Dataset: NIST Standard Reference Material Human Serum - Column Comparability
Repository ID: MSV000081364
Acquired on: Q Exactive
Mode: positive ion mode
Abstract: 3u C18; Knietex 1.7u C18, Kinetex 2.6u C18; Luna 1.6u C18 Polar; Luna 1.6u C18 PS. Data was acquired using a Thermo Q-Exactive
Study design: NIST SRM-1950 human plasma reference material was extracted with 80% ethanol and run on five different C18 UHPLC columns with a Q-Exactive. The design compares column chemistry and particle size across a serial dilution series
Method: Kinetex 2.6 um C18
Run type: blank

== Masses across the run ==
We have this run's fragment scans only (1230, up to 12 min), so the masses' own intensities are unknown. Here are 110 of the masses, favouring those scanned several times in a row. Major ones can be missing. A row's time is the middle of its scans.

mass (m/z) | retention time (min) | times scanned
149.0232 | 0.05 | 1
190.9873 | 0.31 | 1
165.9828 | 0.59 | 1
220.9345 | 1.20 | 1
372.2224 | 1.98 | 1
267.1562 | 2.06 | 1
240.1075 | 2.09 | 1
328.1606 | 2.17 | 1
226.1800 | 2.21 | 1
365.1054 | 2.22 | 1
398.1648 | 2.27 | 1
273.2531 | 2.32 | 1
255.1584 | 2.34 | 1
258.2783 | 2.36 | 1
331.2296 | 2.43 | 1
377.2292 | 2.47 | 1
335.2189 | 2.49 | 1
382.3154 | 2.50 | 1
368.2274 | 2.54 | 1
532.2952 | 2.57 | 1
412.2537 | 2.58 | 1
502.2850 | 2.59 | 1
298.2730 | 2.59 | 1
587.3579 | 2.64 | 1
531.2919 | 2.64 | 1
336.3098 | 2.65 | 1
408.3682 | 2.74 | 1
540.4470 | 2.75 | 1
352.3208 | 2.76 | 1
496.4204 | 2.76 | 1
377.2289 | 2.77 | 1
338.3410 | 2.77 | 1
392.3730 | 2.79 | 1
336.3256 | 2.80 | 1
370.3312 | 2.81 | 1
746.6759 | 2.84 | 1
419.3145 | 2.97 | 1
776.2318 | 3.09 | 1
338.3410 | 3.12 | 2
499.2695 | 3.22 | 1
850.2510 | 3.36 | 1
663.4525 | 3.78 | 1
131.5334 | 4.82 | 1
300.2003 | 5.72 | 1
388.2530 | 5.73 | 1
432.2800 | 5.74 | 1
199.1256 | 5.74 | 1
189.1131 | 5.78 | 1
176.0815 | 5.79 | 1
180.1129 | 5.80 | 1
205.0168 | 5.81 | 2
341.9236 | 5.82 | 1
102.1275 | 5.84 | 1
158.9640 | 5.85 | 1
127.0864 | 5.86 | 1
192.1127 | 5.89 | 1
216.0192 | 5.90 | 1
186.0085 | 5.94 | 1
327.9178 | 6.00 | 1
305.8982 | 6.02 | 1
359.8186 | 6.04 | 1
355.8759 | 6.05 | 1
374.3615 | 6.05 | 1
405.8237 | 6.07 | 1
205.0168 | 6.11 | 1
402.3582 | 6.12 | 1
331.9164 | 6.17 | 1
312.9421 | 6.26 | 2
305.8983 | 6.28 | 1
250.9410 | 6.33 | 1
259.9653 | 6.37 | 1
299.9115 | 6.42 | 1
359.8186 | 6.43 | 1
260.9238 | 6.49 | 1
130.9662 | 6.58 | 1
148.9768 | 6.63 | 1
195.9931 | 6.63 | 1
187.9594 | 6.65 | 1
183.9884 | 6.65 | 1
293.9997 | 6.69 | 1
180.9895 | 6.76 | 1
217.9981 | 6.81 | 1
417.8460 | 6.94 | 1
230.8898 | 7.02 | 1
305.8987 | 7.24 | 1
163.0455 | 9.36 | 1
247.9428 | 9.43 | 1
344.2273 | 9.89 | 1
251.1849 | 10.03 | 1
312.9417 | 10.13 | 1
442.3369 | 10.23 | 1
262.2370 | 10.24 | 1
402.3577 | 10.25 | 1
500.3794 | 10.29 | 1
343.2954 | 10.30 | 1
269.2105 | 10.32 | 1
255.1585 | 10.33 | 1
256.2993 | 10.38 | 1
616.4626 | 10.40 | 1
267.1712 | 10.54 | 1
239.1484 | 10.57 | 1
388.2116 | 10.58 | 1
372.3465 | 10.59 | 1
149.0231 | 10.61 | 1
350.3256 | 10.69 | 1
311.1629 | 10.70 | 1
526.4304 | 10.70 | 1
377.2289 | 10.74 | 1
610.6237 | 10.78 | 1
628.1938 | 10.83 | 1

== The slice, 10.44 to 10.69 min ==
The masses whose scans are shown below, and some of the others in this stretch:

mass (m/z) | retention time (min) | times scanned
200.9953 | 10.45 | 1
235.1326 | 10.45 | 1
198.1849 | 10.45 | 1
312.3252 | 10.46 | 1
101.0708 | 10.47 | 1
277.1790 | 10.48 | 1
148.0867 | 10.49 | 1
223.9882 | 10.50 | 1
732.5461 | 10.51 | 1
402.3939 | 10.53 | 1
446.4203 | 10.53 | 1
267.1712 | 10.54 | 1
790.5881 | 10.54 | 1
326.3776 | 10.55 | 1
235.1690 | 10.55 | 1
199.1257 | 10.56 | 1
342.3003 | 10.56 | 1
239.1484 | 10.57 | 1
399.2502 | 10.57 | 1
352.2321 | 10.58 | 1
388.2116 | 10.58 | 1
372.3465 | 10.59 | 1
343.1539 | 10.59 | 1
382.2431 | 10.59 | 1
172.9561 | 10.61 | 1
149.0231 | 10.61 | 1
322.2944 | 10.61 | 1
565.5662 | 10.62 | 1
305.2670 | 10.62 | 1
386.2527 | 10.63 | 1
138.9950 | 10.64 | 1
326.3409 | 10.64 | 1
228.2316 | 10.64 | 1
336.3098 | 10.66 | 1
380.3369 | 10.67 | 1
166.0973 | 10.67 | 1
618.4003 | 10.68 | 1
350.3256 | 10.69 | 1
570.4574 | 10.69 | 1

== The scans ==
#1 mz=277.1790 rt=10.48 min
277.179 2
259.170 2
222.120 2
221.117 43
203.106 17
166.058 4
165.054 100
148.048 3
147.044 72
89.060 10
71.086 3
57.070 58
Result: Composition C17H25O3+; not identified further. Confidence 1.00.
Peak formulas, by exact mass:
- 57.070: C4H9+
- 147.044: C9H7O2+
- 165.054: C9H9O3+
- 203.106: C13H15O2+ loss of C4H10O
- 221.117: C13H17O3+ loss of C4H8
- 277.179: precursor

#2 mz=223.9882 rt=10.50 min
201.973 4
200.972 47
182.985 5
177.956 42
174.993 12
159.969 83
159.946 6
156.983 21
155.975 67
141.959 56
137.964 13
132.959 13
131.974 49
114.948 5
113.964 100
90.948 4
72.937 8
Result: Reads as inorganic or metal-containing ion. Confidence 0.80.

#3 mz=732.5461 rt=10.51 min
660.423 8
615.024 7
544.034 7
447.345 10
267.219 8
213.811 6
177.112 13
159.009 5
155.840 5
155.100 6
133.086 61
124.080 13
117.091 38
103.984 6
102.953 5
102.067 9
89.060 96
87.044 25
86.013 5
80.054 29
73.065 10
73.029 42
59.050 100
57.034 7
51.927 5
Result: Ion C36H78NO13+, likely [M+NH4]+ of C36H74O13; structure open. Confidence 0.75.
Structure candidates for C36H74O13 [M+NH4]+, most likely first:
- CCCCCCCCCCCCOCCOCCOCCOCCOCCOCCOCCOCCOCCOCCOCCOCCO (0.29)
- CCCCCCCCCCCCOCCCOCOCCOCCOCCOCCOCCOCCOCCOCCOCCOCCO (0.03)
- other (0.68)
Peak formulas, by exact mass:
- 57.034: C3H5O+
- 59.050: C3H7O+
- 73.029: C3H5O2+
- 73.065: C4H9O+
- 87.044: C4H7O2+
- 89.060: C4H9O2+
- 117.091: C6H13O2+
- 133.086: C6H13O3+
- 177.112: C8H17O4+

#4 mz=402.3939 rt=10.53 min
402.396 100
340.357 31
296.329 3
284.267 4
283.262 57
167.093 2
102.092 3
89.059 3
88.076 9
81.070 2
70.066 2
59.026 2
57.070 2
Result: Tentative formulas, best first: C24H52NO3+ 0.39.

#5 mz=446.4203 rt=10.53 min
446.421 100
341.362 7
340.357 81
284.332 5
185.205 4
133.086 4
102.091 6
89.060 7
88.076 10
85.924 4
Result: Ion C26H56NO4+, likely [M+H]+ of C26H55NO4; structure open. Confidence 0.80.
Structure candidates for C26H55NO4 [M+H]+, most likely first:
- CCCCCCCCCCCCCCCCCCN(CCO)CCOCCOCCO (in silico) (0.16)
- other (0.84)
Peak formulas, by exact mass:
- 88.076: C4H10NO+
- 102.091: C5H12NO+
- 284.332: C19H42N+
- 340.357: C22H46NO+
- 446.421: precursor

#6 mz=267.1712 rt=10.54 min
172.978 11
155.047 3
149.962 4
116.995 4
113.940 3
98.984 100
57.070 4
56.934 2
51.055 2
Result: [M+H]+ of C12H27O4P; a weak lead is Tributyl phosphate, CCCCOP(=O)(OCCCC)OCCCC or something close to it. Confidence 0.59.
Structure candidates for C12H27O4P [M+H]+, most likely first:
- Tributyl phosphate, CCCCOP(=O)(OCCCC)OCCCC (0.45)
- Triisobutyl phosphate, CC(C)COP(=O)(OCC(C)C)OCC(C)C (0.13)
- other (0.42)
Peak formulas, by exact mass:
- 98.984: H4O4P+

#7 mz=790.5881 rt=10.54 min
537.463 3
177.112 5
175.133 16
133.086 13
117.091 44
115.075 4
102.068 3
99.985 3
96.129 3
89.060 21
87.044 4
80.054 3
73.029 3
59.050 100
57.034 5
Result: Likely CC(O)COC(C)COC(C)COC(C)COC(C)COC(C)COC(C)COC(C)COC(C)COC(C)COC(C)COC(C)COC(C)CO (C39H80O14, [M+NH4]+). Confidence 0.74.
Structure candidates for C39H80O14 [M+NH4]+, most likely first:
- CC(O)COC(C)COC(C)COC(C)COC(C)COC(C)COC(C)COC(C)COC(C)COC(C)COC(C)COC(C)COC(C)CO (0.74)
- other (0.26)
Peak formulas, by exact mass:
- 57.034: C3H5O+
- 59.050: C3H7O+
- 89.060: C4H9O2+ from *COC(C)CO
- 117.091: C6H13O2+
- 133.086: C6H13O3+
- 175.133: C9H19O3+
- 177.112: C8H17O4+

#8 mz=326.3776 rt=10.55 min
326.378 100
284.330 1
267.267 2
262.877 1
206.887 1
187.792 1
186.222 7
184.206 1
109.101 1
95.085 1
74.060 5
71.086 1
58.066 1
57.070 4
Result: [M]+ of C22H48N; probably Didecyl-dimethylammonium, CCCCCCCCCC[N+](C)(C)CCCCCCCCCC or a near isomer. Confidence 0.77.
Peak formulas, by exact mass:
- 57.070: C4H9+
- 58.066: C3H8N+
- 71.086: C5H11+
- 184.206: C12H26N+
- 186.222: C12H28N+
- 284.330: C19H42N+ loss of C3H6
- 326.378: precursor

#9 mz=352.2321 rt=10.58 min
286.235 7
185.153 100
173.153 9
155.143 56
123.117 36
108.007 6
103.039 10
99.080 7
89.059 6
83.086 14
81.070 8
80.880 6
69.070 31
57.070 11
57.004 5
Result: Ion C16H34NO7+, likely [M+NH4]+ of C16H30O7; structure open. Confidence 0.95. Class: Carboxylic acids and derivatives.
Peak formulas, by exact mass:
- 57.070: C4H9+
- 69.070: C5H9+
- 81.070: C6H9+
- 83.086: C6H11+
- 89.059: C4H9O2+
- 99.080: C6H11O+
- 103.039: C4H7O3+
- 123.117: C9H15+
- 155.143: C10H19O+
- 173.153: C10H21O2+
- 185.153: C11H21O2+

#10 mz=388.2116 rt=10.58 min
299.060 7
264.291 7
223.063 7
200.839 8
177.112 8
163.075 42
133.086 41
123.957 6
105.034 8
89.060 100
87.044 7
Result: Best ion formula, uncertain: C22H30NO5+. Confidence 0.64.
Peak formulas, by exact mass:
- 87.044: C4H7O2+
- 105.034: C7H5O+
- 163.075: C10H11O2+

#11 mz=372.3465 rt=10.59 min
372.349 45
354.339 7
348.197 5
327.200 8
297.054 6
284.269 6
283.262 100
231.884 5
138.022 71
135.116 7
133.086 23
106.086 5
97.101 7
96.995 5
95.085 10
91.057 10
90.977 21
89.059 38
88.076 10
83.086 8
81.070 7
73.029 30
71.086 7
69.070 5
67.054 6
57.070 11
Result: Composition C22H46NO3+; not identified further. Confidence 0.90.
Peak formulas, by exact mass:
- 57.070: C4H9+
- 67.054: C5H7+
- 69.070: C5H9+
- 71.086: C5H11+
- 73.029: C3H5O2+
- 81.070: C6H9+
- 83.086: C6H11+
- 88.076: C4H10NO+
- 95.085: C7H11+
- 97.101: C7H13+
- 106.086: C4H12NO2+
- 135.116: C10H15+
- 283.262: C18H35O2+ loss of C4H11NO
- 372.349: precursor

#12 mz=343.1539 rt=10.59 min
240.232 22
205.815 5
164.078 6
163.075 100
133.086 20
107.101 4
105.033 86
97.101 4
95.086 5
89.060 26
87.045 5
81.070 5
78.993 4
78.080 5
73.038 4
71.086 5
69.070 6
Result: Composition C20H23O5+; not identified further. Confidence 1.00.
Peak formulas, by exact mass:
- 69.070: C5H9+
- 71.086: C5H11+
- 81.070: C6H9+
- 87.045: C4H7O2+
- 95.086: C7H11+
- 97.101: C7H13+
- 105.033: C7H5O+
- 163.075: C10H11O2+

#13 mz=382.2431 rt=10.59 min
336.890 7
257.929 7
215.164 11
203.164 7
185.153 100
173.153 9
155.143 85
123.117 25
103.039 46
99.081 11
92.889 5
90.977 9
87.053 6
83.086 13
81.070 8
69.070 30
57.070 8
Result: Ion C17H36NO8+, likely [M+NH4]+ of C17H32O8; structure open. Confidence 0.94.
Peak formulas, by exact mass:
- 57.070: C4H9+
- 69.070: C5H9+
- 81.070: C6H9+
- 83.086: C6H11+
- 99.081: C6H11O+
- 103.039: C4H7O3+
- 123.117: C9H15+
- 155.143: C10H19O+
- 173.153: C10H21O2+
- 185.153: C11H21O2+
- 203.164: C11H23O3+
- 215.164: C12H23O3+

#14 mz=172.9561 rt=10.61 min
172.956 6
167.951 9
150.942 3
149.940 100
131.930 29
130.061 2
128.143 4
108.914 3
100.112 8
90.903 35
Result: Reads as inorganic or metal-containing ion. Confidence 0.80.

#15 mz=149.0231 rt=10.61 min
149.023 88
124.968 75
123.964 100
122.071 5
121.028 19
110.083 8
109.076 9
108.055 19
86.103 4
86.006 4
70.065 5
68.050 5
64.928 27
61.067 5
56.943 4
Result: Best ion formula, uncertain: C8H5O3+.

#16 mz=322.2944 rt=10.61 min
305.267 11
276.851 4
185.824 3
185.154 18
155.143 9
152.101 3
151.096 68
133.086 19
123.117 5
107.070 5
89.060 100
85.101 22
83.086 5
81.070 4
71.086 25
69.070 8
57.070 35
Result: [M+NH4]+ of C17H36O4; a weak lead is 2-[2-(2-undecoxyethoxy)ethoxy]ethanol, CCCCCCCCCCCOCCOCCOCCO or something close to it. Confidence 0.54.
Peak formulas, by exact mass:
- 57.070: C4H9+
- 69.070: C5H9+
- 71.086: C5H11+
- 81.070: C6H9+
- 83.086: C6H11+
- 85.101: C6H13+
- 107.070: C4H11O3+
- 123.117: C9H15+
- 151.096: C6H15O4+
- 155.143: C10H19O+
- 305.267: C17H37O4+ loss of NH3

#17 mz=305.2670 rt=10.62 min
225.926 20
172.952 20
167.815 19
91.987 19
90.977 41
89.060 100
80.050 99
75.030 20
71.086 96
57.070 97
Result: Elutes with scan 16, and together they fit one molecule, C17H36O4, as [M+NH4]+ there and [M+H]+ here. So this ion is probably C17H37O4+.
Peak formulas, by exact mass:
- 57.070: C4H9+
- 71.086: C5H11+

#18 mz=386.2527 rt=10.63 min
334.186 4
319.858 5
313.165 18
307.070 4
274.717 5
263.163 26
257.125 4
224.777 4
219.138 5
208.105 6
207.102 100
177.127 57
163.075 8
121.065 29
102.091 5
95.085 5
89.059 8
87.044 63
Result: Likely Cc1cc(CCC(=O)OCCOCCOCCO)cc(C(C)(C)C)c1O (C20H32O6, [M+NH4]+). Confidence 0.79. Class: Benzene and substituted derivatives.
Structure candidates for C20H32O6 [M+NH4]+, most likely first:
- Cc1cc(CCC(=O)OCCOCCOCCO)cc(C(C)(C)C)c1O (0.79)
- other (0.21)
Peak formulas, by exact mass:
- 87.044: C4H7O2+
- 89.059: C4H9O2+ from *CCOCCO
- 95.085: C7H11+
- 121.065: C8H9O+
- 163.075: C10H11O2+
- 177.127: C12H17O+ from *Cc1cc(C)c(O)c(C(C)(C)C)c1
- 207.102: C12H15O3+
- 313.165: C16H25O6+ from *c1cc(CCC(=O)OCCOCCOCCO)cc(C)c1O

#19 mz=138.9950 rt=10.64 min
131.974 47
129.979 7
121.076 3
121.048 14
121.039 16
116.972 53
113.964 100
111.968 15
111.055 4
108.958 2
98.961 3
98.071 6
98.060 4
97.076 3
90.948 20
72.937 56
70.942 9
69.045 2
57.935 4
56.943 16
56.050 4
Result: Reads as inorganic or metal-containing ion. Confidence 0.80.

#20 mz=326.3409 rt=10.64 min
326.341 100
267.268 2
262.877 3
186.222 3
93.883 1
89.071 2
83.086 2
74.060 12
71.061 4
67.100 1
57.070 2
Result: Best ion formula, uncertain: C21H44NO+. Confidence 0.73.
Peak formulas, by exact mass:
- 57.070: C4H9+
- 74.060: C3H8NO+
- 83.086: C6H11+
- 186.222: C12H28N+
- 267.268: C18H35O+ loss of C3H9N
- 326.341: precursor

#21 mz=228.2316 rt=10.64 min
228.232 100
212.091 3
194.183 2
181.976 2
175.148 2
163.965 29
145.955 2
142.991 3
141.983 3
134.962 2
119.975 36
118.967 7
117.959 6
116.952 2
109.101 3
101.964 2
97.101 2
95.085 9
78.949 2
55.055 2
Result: Reads as inorganic or metal-containing ion. Confidence 0.80.

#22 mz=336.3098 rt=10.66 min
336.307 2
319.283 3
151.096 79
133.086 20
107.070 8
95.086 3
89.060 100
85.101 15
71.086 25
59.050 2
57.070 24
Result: Triethylene Glycol Monododecyl Ether, CCCCCCCCCCCCOCCOCCOCCO or a close isomer (C18H38O4, [M+NH4]+). Confidence 0.97. Class: Organooxygen compounds.
Structure candidates for C18H38O4 [M+NH4]+, most likely first:
- Triethylene Glycol Monododecyl Ether, CCCCCCCCCCCCOCCOCCOCCO (0.44)
- 2-[2-[2-(10-methylundecoxy)ethoxy]ethoxy]ethanol, CC(C)CCCCCCCCCOCCOCCOCCO (0.03)
- other (0.53)
Peak formulas, by exact mass:
- 57.070: C4H9+
- 71.086: C5H11+
- 85.101: C6H13+
- 107.070: C4H11O3+
- 151.096: C6H15O4+

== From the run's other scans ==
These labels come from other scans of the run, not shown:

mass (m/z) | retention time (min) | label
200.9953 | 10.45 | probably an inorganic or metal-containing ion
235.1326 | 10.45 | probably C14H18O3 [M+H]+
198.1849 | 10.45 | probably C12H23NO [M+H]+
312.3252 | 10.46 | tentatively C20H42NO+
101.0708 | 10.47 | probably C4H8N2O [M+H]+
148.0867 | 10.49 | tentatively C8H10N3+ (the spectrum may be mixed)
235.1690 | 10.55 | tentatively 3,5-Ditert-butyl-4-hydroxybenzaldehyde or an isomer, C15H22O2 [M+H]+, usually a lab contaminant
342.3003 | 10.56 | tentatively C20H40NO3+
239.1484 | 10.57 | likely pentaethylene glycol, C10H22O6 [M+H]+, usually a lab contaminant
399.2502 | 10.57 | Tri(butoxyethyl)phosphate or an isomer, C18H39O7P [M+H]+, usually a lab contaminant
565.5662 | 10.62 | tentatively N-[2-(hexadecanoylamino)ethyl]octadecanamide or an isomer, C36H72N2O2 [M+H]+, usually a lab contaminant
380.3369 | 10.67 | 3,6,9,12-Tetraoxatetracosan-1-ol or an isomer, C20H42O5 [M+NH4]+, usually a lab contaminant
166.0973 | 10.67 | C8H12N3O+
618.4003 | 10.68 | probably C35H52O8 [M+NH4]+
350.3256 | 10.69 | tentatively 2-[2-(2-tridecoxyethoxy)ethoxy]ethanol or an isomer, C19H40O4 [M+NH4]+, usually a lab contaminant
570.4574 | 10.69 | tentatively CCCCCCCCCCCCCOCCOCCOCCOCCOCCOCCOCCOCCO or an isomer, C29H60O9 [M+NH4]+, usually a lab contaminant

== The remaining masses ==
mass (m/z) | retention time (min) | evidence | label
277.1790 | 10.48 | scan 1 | C17H25O3+
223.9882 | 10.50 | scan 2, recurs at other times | probably an inorganic or metal-containing ion (perhaps background, or a peak's tail)
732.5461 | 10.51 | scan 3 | probably C36H74O13 [M+NH4]+
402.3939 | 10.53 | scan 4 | unknown
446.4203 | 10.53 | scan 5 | probably C26H55NO4 [M+H]+
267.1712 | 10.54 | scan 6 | tentatively Tributyl phosphate or an isomer, C12H27O4P [M+H]+, usually a lab contaminant
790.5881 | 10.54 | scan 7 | likely CC(O)COC(C)COC(C)COC(C)COC(C)COC(C)COC(C)COC(C)COC(C)COC(C)COC(C)COC(C)COC(C)CO, C39H80O14 [M+NH4]+, usually a lab contaminant
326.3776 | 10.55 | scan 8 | likely Didecyl-dimethylammonium or an isomer, C22H48N [M]+, usually a lab contaminant
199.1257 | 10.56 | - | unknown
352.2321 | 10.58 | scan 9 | probably C16H30O7 [M+NH4]+
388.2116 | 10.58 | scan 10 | tentatively C22H30NO5+
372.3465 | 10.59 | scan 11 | C22H46NO3+
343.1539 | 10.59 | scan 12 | C20H23O5+
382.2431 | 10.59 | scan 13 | probably C17H32O8 [M+NH4]+
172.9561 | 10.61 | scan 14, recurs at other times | probably an inorganic or metal-containing ion (perhaps background, or a peak's tail)
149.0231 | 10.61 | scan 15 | tentatively C8H5O3+
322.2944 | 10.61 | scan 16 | tentatively 2-[2-(2-undecoxyethoxy)ethoxy]ethanol or an isomer, C17H36O4 [M+NH4]+, usually a lab contaminant
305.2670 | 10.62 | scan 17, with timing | probably [M+H]+ of the molecule that gives 322.2944 (tentatively 2-[2-(2-undecoxyethoxy)ethoxy]ethanol or an isomer), usually a lab contaminant
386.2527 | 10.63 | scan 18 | likely Cc1cc(CCC(=O)OCCOCCOCCO)cc(C(C)(C)C)c1O, C20H32O6 [M+NH4]+, usually a lab contaminant
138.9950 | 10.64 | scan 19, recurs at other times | probably an inorganic or metal-containing ion (perhaps background, or a peak's tail)
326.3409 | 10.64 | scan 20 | tentatively C21H44NO+
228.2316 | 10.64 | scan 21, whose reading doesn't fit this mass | unknown
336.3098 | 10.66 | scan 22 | Triethylene Glycol Monododecyl Ether or an isomer, C18H38O4 [M+NH4]+, usually a lab contaminant

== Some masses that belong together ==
- At 10.61 min, 2 masses probably come from one molecule, tentatively 2-[2-(2-undecoxyethoxy)ethoxy]ethanol or an isomer (C17H36O4), usually a lab contaminant: 322.2944 [M+NH4]+ and 305.2670 [M+H]+.